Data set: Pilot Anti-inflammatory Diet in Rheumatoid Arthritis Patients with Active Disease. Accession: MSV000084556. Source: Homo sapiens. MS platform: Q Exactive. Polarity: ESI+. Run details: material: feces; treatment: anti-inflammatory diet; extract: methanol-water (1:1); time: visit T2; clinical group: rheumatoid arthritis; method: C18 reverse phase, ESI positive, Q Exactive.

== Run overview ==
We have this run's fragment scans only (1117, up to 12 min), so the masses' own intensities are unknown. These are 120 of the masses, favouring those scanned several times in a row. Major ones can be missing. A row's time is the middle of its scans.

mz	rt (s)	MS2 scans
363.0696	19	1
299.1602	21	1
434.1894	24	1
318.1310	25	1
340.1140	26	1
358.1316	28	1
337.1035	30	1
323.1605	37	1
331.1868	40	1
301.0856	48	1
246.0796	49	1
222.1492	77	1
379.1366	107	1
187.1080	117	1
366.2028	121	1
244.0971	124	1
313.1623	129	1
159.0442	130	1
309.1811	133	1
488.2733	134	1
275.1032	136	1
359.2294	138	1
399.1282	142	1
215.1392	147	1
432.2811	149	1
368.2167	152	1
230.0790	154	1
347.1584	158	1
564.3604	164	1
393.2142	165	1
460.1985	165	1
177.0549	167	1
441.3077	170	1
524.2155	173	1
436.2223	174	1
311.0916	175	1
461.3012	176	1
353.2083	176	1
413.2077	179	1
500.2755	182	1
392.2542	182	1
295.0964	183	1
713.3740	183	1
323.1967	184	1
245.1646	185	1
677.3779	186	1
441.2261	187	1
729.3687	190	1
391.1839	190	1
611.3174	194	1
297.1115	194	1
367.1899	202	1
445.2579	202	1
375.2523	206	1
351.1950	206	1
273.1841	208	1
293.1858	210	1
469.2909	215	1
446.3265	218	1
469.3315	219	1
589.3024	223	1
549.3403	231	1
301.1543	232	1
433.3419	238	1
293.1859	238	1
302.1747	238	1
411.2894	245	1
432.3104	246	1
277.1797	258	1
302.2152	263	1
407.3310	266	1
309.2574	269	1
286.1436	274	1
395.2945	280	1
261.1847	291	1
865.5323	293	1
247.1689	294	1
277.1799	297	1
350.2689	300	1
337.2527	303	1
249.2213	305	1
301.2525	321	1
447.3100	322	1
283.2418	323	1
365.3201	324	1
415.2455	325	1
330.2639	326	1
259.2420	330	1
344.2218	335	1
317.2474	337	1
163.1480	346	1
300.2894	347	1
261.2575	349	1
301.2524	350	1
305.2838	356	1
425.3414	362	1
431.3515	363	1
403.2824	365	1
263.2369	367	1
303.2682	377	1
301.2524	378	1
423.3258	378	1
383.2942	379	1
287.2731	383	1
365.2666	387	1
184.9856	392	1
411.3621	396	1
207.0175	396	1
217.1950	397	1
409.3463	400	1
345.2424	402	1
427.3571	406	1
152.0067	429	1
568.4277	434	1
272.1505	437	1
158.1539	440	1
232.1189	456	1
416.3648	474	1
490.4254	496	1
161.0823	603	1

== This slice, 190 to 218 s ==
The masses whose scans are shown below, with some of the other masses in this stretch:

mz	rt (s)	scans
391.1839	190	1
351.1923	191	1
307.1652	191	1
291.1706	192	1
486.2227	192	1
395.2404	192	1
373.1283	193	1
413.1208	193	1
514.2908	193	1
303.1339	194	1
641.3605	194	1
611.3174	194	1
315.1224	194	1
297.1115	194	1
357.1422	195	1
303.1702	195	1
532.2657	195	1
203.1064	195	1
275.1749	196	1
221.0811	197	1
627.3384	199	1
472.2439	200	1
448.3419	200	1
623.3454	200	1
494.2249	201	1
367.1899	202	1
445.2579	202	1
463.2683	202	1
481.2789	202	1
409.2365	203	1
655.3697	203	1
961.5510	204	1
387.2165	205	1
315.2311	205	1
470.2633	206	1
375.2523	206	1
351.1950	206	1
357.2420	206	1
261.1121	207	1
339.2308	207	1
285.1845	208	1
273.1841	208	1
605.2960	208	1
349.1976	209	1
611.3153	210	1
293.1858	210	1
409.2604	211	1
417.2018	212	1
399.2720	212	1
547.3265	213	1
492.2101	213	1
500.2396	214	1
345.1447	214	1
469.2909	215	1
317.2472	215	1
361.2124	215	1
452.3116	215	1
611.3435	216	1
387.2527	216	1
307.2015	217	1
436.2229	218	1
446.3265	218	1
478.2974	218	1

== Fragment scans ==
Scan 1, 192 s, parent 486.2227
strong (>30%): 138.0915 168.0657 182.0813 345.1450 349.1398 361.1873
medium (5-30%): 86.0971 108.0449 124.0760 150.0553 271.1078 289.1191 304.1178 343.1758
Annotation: Fragments with one fitting formula: 168.0657 C8H10NO3+, 138.0915 C8H12NO+, 124.0760 C7H10NO+, 108.0449 C6H6NO+, 86.0971 C5H12N+.

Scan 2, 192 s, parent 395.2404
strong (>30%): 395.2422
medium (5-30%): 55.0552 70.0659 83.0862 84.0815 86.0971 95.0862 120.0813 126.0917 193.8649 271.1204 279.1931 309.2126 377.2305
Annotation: Mass differences fit H2O to 377.2305. Fragments with one fitting formula: 126.0917 C7H12NO+, 120.0813 C8H10N+, 95.0862 C7H11+, 86.0971 C5H12N+, 84.0815 C5H10N+, 83.0862 C6H11+, 70.0659 C4H8N+. Often a marker: 120.0813 (phenylalanine immonium), 86.0971 (leucine or isoleucine immonium), 84.0815 (lysine or pipecolate immonium); isomers are possible.

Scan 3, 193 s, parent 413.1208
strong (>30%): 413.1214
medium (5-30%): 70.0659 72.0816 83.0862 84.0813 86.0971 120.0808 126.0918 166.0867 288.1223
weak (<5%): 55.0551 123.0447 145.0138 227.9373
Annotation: Fragments with one fitting formula: 166.0867 C9H12NO2+, 145.0138 C5H5O5+, 126.0918 C7H12NO+, 123.0447 C7H7O2+, 120.0808 C8H10N+, 86.0971 C5H12N+, 84.0813 C5H10N+, 83.0862 C6H11+. Often a marker: 120.0808 (phenylalanine immonium), 86.0971 (leucine or isoleucine immonium), 84.0813 (lysine or pipecolate immonium); isomers are possible.

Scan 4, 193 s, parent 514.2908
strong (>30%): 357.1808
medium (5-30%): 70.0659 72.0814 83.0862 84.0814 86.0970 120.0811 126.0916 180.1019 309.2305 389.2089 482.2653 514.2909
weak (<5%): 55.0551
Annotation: Mass differences fit CH4O to 482.2653. Fragments with one fitting formula: 126.0916 C7H12NO+, 120.0811 C8H10N+, 86.0970 C5H12N+, 84.0814 C5H10N+, 83.0862 C6H11+, 72.0814 C4H10N+, 70.0659 C4H8N+. Often a marker: 86.0970 (leucine or isoleucine immonium); isomers are possible. Candidate ion formulas, none certain: C28H40N3O6+ 0.42.

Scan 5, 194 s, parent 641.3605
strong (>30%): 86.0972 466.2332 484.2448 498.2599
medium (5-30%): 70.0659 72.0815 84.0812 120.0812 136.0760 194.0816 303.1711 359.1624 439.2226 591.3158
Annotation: Fragments with one fitting formula: 136.0760 C8H10NO+, 120.0812 C8H10N+, 86.0972 C5H12N+, 84.0812 C5H10N+, 72.0815 C4H10N+. Often a marker: 86.0972 (leucine or isoleucine immonium); isomers are possible.

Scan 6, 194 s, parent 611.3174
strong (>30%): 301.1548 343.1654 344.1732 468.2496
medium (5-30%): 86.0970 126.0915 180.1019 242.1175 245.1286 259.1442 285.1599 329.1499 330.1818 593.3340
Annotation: Fragments with one fitting formula: 126.0915 C7H12NO+, 86.0970 C5H12N+.

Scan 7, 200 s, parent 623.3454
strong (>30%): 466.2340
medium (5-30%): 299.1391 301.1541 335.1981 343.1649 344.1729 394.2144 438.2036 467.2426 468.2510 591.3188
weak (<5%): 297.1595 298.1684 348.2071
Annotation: Best ion formula, uncertain: C34H47N4O7+. Estimated probability 0.66.
Peaks:
  297.1595 = C18H21N2O2+
  299.1391 = C17H19N2O3+
  335.1981 = C18H27N2O4+
  343.1649 = C19H23N2O4+
  344.1729 = C19H24N2O4+•
  438.2036 = C24H28N3O5+
  466.2340 = C26H32N3O5+
  468.2510 = C26H34N3O5+
  591.3188 = C33H43N4O6+ loss of CH4O

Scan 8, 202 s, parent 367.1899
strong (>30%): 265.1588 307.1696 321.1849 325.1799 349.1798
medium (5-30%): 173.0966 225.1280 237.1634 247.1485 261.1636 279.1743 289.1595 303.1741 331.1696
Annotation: Mass differences fit H2O to 349.1798, C2H2O to 325.1799, CH2O2 to 321.1849, C2H4O2 to 307.1696. Candidate ion formulas, none certain: C23H27O4+ 0.84; C15H31N2O6S+ 0.15. Under C23H27O4+: fragment formulas: 349.1798 C23H25O3+, 331.1696 C23H23O2+, 325.1799 C21H25O3+, 321.1849 C22H25O2+, 307.1696 C21H23O2+, 303.1741 C22H23O+, 289.1595 C21H21O+, 279.1743 C20H23O+, 265.1588 C19H21O+, 261.1636 C20H21+, 247.1485 C19H19+, 237.1634 C18H21+, 225.1280 C16H17O+, 173.0966 C12H13O+.

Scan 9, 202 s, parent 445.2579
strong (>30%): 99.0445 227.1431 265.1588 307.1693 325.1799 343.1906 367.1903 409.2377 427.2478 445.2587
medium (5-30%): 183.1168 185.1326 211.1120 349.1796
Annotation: Best ion formula, uncertain: C26H37O6+. Estimated probability 0.74.
Peaks:
  99.0445 = C5H7O2+
  183.1168 = C14H15+
  185.1326 = C14H17+
  211.1120 = C15H15O+
  227.1431 = C16H19O+
  265.1588 = C19H21O+
  325.1799 = C21H25O3+
  343.1906 = C21H27O4+
  349.1796 = C23H25O3+
  367.1903 = C23H27O4+
  409.2377 = C26H33O4+ loss of 2 H2O
  427.2478 = C26H35O5+ loss of H2O
  445.2587 = precursor

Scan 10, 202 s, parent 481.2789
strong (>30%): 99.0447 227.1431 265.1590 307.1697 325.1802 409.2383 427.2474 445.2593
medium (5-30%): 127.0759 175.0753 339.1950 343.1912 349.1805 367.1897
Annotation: Best ion formula, uncertain: C26H41O8+. This scan alone may not settle the call. Estimated probability 0.73.
Peaks:
  99.0447 = C5H7O2+
  127.0759 = C7H11O2+
  175.0753 = C11H11O2+
  227.1431 = C16H19O+
  349.1805 = C23H25O3+
  409.2383 = C26H33O4+
  427.2474 = C26H35O5+ loss of 3 H2O
  445.2593 = C26H37O6+ loss of 2 H2O

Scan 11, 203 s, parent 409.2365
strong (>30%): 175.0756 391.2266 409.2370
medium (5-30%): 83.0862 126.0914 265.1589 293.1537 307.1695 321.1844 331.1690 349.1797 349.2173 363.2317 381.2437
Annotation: Best ion formula, uncertain: C26H33O4+. This ion alone may not settle the call. Estimated probability 0.61.
Peaks:
  83.0862 = C6H11+
  175.0756 = C11H11O2+
  265.1589 = C19H21O+
  293.1537 = C20H21O2+
  307.1695 = C21H23O2+
  321.1844 = C22H25O2+ loss of C4H8O2
  331.1690 = C23H23O2+
  349.1797 = C23H25O3+ loss of C3H8O
  349.2173 = C24H29O2+ loss of C2H4O2
  363.2317 = C25H31O2+ loss of CH2O2
  381.2437 = C25H33O3+ loss of CO
  391.2266 = C26H31O3+ loss of H2O
  409.2370 = precursor

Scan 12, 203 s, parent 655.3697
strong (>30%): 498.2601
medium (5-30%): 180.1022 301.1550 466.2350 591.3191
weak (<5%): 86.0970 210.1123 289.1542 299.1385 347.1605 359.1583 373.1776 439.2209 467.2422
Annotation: Best ion formula, uncertain: C35H51N4O8+. Estimated probability 0.70.
Peaks:
  180.1022 = C10H14NO2+
  301.1550 = C17H21N2O3+
  466.2350 = C26H32N3O5+
  498.2601 = C27H36N3O6+
  591.3191 = C33H43N4O6+

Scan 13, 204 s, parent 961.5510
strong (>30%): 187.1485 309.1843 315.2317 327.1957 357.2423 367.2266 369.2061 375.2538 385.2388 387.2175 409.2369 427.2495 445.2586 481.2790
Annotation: No annotation.

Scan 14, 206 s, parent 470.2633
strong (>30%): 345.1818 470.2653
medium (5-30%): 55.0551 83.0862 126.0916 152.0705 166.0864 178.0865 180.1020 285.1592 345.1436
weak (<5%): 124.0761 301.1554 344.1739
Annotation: Fragments with one fitting formula: 152.0705 C8H10NO2+, 126.0916 C7H12NO+, 83.0862 C6H11+.

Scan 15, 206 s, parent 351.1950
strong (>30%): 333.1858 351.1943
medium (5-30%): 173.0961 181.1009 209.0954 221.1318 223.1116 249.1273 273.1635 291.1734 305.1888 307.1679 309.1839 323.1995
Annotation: Best ion formula, uncertain: C23H27O3+. Estimated probability 0.57.
Peaks:
  173.0961 = C12H13O+
  181.1009 = C14H13+
  223.1116 = C16H15O+
  249.1273 = C18H17O+
  273.1635 = C21H21+ loss of C2H6O3
  333.1858 = C23H25O2+ loss of H2O
  351.1943 = precursor

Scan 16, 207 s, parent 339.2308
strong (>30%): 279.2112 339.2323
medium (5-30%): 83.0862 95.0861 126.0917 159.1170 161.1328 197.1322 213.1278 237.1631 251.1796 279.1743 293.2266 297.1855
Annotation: Mass differences fit C3H6 to 297.1855, CH2O2 to 293.2266, C2H4O2 to 279.2112. Fragments with one fitting formula: 161.1328 C12H17+, 159.1170 C12H15+, 126.0917 C7H12NO+, 95.0861 C7H11+, 83.0862 C6H11+.

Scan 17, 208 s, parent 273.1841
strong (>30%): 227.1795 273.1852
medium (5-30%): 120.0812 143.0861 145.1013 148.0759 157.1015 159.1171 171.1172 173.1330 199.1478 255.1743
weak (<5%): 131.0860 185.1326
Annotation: Mass differences fit H2O to 255.1743, CH2O2 to 227.1795. Fragments with one fitting formula: 173.1330 C13H17+, 171.1172 C13H15+, 159.1171 C12H15+, 157.1015 C12H13+, 145.1013 C11H13+, 143.0861 C11H11+, 131.0860 C10H11+.

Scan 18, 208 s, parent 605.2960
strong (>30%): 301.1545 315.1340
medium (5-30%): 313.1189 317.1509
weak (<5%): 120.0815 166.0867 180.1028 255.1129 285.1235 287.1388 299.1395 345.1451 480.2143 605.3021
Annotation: Ion C33H41N4O7+, likely [M+H]+ of C33H40N4O7; structure open. Estimated probability 0.80. Class: Tetrapyrroles and derivatives.
Peaks:
  301.1545 = C17H21N2O3+
  313.1189 = C17H17N2O4+
  315.1340 = C17H19N2O4+
  317.1509 = C17H21N2O4+
  480.2143 = C26H30N3O6+
  605.3021 = precursor

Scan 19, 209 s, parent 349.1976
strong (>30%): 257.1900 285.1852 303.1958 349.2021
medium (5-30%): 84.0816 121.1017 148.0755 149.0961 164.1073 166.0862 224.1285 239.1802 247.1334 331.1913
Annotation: Fragments with one fitting formula: 149.0961 C10H13O+, 121.1017 C9H13+.

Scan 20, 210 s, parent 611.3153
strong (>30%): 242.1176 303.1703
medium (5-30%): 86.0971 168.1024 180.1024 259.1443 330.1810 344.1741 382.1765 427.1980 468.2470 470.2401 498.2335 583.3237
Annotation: Fragments with one fitting formula: 168.1024 C9H14NO2+, 86.0971 C5H12N+. Often a marker: 86.0971 (leucine or isoleucine immonium); isomers are possible.

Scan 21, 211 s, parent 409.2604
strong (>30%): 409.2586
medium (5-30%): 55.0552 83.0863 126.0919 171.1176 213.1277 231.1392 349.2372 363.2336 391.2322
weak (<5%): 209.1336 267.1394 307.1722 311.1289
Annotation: Fragments with one fitting formula: 171.1176 C13H15+, 126.0919 C7H12NO+.

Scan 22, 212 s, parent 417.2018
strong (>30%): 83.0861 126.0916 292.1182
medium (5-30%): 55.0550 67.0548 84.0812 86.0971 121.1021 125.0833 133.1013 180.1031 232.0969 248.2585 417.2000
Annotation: Candidate ion formulas, none certain: C22H29N2O6+ 0.84. Top candidate: [M+H]+ of C22H28N2O6. Under C22H29N2O6+: assigned ions: 292.1182 C15H18NO5+, 232.0969 C13H14NO3+, 180.1031 C10H14NO2+, 133.1013 C10H13+, 126.0916 C7H12NO+, 121.1021 C9H13+, 86.0971 C5H12N+, 84.0812 C5H10N+, 83.0861 C6H11+, 67.0548 C5H7+, 55.0550 C4H7+.

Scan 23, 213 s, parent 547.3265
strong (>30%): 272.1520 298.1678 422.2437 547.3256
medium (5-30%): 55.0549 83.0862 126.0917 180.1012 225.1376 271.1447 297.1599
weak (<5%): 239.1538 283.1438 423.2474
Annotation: Fragments with one fitting formula: 126.0917 C7H12NO+, 83.0862 C6H11+, 55.0549 C4H7+.

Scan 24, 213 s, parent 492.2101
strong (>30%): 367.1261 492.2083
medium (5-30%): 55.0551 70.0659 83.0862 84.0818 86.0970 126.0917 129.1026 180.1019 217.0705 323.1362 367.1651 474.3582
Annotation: Fragments with one fitting formula: 129.1026 C6H13N2O+, 126.0917 C7H12NO+, 86.0970 C5H12N+, 83.0862 C6H11+. Often a marker: 86.0970 (leucine or isoleucine immonium); isomers are possible. Candidate ion formulas, none certain: C25H31N3NaO6+ 0.09.

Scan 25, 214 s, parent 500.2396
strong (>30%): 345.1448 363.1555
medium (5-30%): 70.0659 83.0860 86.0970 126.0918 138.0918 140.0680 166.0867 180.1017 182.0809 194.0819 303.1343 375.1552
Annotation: Best ion formula, uncertain: C26H34N3O7+. Estimated probability 0.78.
Peaks:
  70.0659 = C4H8N+
  83.0860 = C6H11+
  86.0970 = C5H12N+
  126.0918 = C7H12NO+
  138.0918 = C8H12NO+
  166.0867 = C9H12NO2+
  180.1017 = C10H14NO2+
  182.0809 = C9H12NO3+
  194.0819 = C10H12NO3+
  303.1343 = C16H19N2O4+
  345.1448 = C18H21N2O5+
  363.1555 = C18H23N2O6+
  375.1552 = C19H23N2O6+

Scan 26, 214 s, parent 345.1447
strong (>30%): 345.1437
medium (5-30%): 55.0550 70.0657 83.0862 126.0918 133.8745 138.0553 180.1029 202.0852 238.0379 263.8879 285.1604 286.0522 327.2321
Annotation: Ion C18H21N2O5+, likely [M+H]+ of C18H20N2O5; structure open. This scan alone may not settle the call. Estimated probability 0.71.
Peaks:
  55.0550 = C4H7+
  70.0657 = C4H8N+
  83.0862 = C6H11+
  126.0918 = C7H12NO+
  138.0553 = C7H8NO2+
  180.1029 = C10H14NO2+
  345.1437 = precursor

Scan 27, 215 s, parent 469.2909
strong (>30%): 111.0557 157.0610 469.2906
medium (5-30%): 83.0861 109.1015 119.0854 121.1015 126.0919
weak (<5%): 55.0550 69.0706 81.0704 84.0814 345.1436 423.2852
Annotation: Fragments with one fitting formula: 157.0610 C6H9N2O3+, 126.0919 C7H12NO+, 121.1015 C9H13+, 119.0854 C9H11+, 111.0557 C5H7N2O+, 109.1015 C8H13+, 84.0814 C5H10N+, 83.0861 C6H11+, 81.0704 C6H9+, 69.0706 C5H9+.

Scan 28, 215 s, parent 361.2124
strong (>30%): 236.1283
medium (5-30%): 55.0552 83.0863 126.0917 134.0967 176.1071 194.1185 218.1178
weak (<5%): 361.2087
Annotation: Candidate ion formulas, none certain: C20H29N2O4+ 0.87. Top candidate: [M+H]+ of C20H28N2O4. Under C20H29N2O4+: peaks explained: 236.1283 C13H18NO3+, 218.1178 C13H16NO2+, 194.1185 C11H16NO2+, 176.1071 C11H14NO+, 134.0967 C9H12N+, 126.0917 C7H12NO+, 83.0863 C6H11+, 55.0552 C4H7+.

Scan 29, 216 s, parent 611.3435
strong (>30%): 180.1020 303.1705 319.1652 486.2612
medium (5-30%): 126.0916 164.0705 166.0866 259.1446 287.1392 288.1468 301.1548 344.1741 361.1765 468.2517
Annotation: Ion C33H47N4O7+, likely [M+H]+ of C33H46N4O7; structure open. Estimated probability 0.88.
Peaks:
  126.0916 = C7H12NO+
  164.0705 = C9H10NO2+
  166.0866 = C9H12NO2+
  180.1020 = C10H14NO2+
  259.1446 = C15H19N2O2+
  287.1392 = C16H19N2O3+
  301.1548 = C17H21N2O3+
  303.1705 = C17H23N2O3+
  319.1652 = C17H23N2O4+
  344.1741 = C19H24N2O4+•
  361.1765 = C19H25N2O5+
  486.2612 = C26H36N3O6+

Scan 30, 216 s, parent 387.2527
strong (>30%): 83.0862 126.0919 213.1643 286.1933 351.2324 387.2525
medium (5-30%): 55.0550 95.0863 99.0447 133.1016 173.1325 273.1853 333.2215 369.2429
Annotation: Mass differences fit H2O to 369.2429, 2 H2O to 351.2324, 3 H2O to 333.2215. Fragments with one fitting formula: 173.1325 C13H17+, 133.1016 C10H13+, 126.0919 C7H12NO+, 99.0447 C5H7O2+, 95.0863 C7H11+, 83.0862 C6H11+.

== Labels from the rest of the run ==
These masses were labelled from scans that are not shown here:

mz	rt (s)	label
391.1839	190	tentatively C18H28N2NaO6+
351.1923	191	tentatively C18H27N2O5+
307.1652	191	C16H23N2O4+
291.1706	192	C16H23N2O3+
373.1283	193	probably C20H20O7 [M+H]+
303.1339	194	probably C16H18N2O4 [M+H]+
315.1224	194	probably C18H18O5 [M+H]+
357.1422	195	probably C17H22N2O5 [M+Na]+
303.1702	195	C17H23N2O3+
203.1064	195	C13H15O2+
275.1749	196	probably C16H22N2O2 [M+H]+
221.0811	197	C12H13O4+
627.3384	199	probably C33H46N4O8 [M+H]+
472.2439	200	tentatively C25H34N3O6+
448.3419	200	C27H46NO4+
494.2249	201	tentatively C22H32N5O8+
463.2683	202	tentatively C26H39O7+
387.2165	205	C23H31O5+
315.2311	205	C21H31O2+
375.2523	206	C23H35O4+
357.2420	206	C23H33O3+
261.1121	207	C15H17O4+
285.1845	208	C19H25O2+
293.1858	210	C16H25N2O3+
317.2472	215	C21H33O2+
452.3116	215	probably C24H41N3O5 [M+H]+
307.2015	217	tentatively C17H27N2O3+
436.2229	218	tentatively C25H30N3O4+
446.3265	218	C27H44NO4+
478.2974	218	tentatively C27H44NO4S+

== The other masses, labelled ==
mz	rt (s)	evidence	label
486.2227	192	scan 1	unlabelled
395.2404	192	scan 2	unlabelled
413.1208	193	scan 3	unlabelled
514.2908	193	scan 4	unlabelled
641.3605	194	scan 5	unlabelled
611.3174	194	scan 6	unlabelled
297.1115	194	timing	probably [M+H-H2O]+ of the molecule that gives 315.1224 (C18H18O5)
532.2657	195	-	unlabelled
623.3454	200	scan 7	tentatively C34H47N4O7+
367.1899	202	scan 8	unlabelled
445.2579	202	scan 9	tentatively C26H37O6+
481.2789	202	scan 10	tentatively C26H41O8+
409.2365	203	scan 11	tentatively C26H33O4+
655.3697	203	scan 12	tentatively C35H51N4O8+
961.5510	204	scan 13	unlabelled
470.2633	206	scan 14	unlabelled
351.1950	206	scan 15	tentatively C23H27O3+
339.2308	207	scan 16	unlabelled
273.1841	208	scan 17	unlabelled
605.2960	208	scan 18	probably C33H40N4O7 [M+H]+
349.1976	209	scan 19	unlabelled
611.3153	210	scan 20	unlabelled
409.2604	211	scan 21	unlabelled
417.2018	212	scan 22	unlabelled
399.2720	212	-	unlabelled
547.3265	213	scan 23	unlabelled
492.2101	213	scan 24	unlabelled
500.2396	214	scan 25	tentatively C26H34N3O7+
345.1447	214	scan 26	probably C18H20N2O5 [M+H]+
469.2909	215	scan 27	unlabelled
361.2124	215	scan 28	unlabelled
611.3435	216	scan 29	probably C33H46N4O7 [M+H]+
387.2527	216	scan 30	unlabelled

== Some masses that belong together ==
- At 194 s, 2 masses probably come from one molecule, C18H18O5: 315.1224 [M+H]+ and 297.1115 [M+H-H2O]+.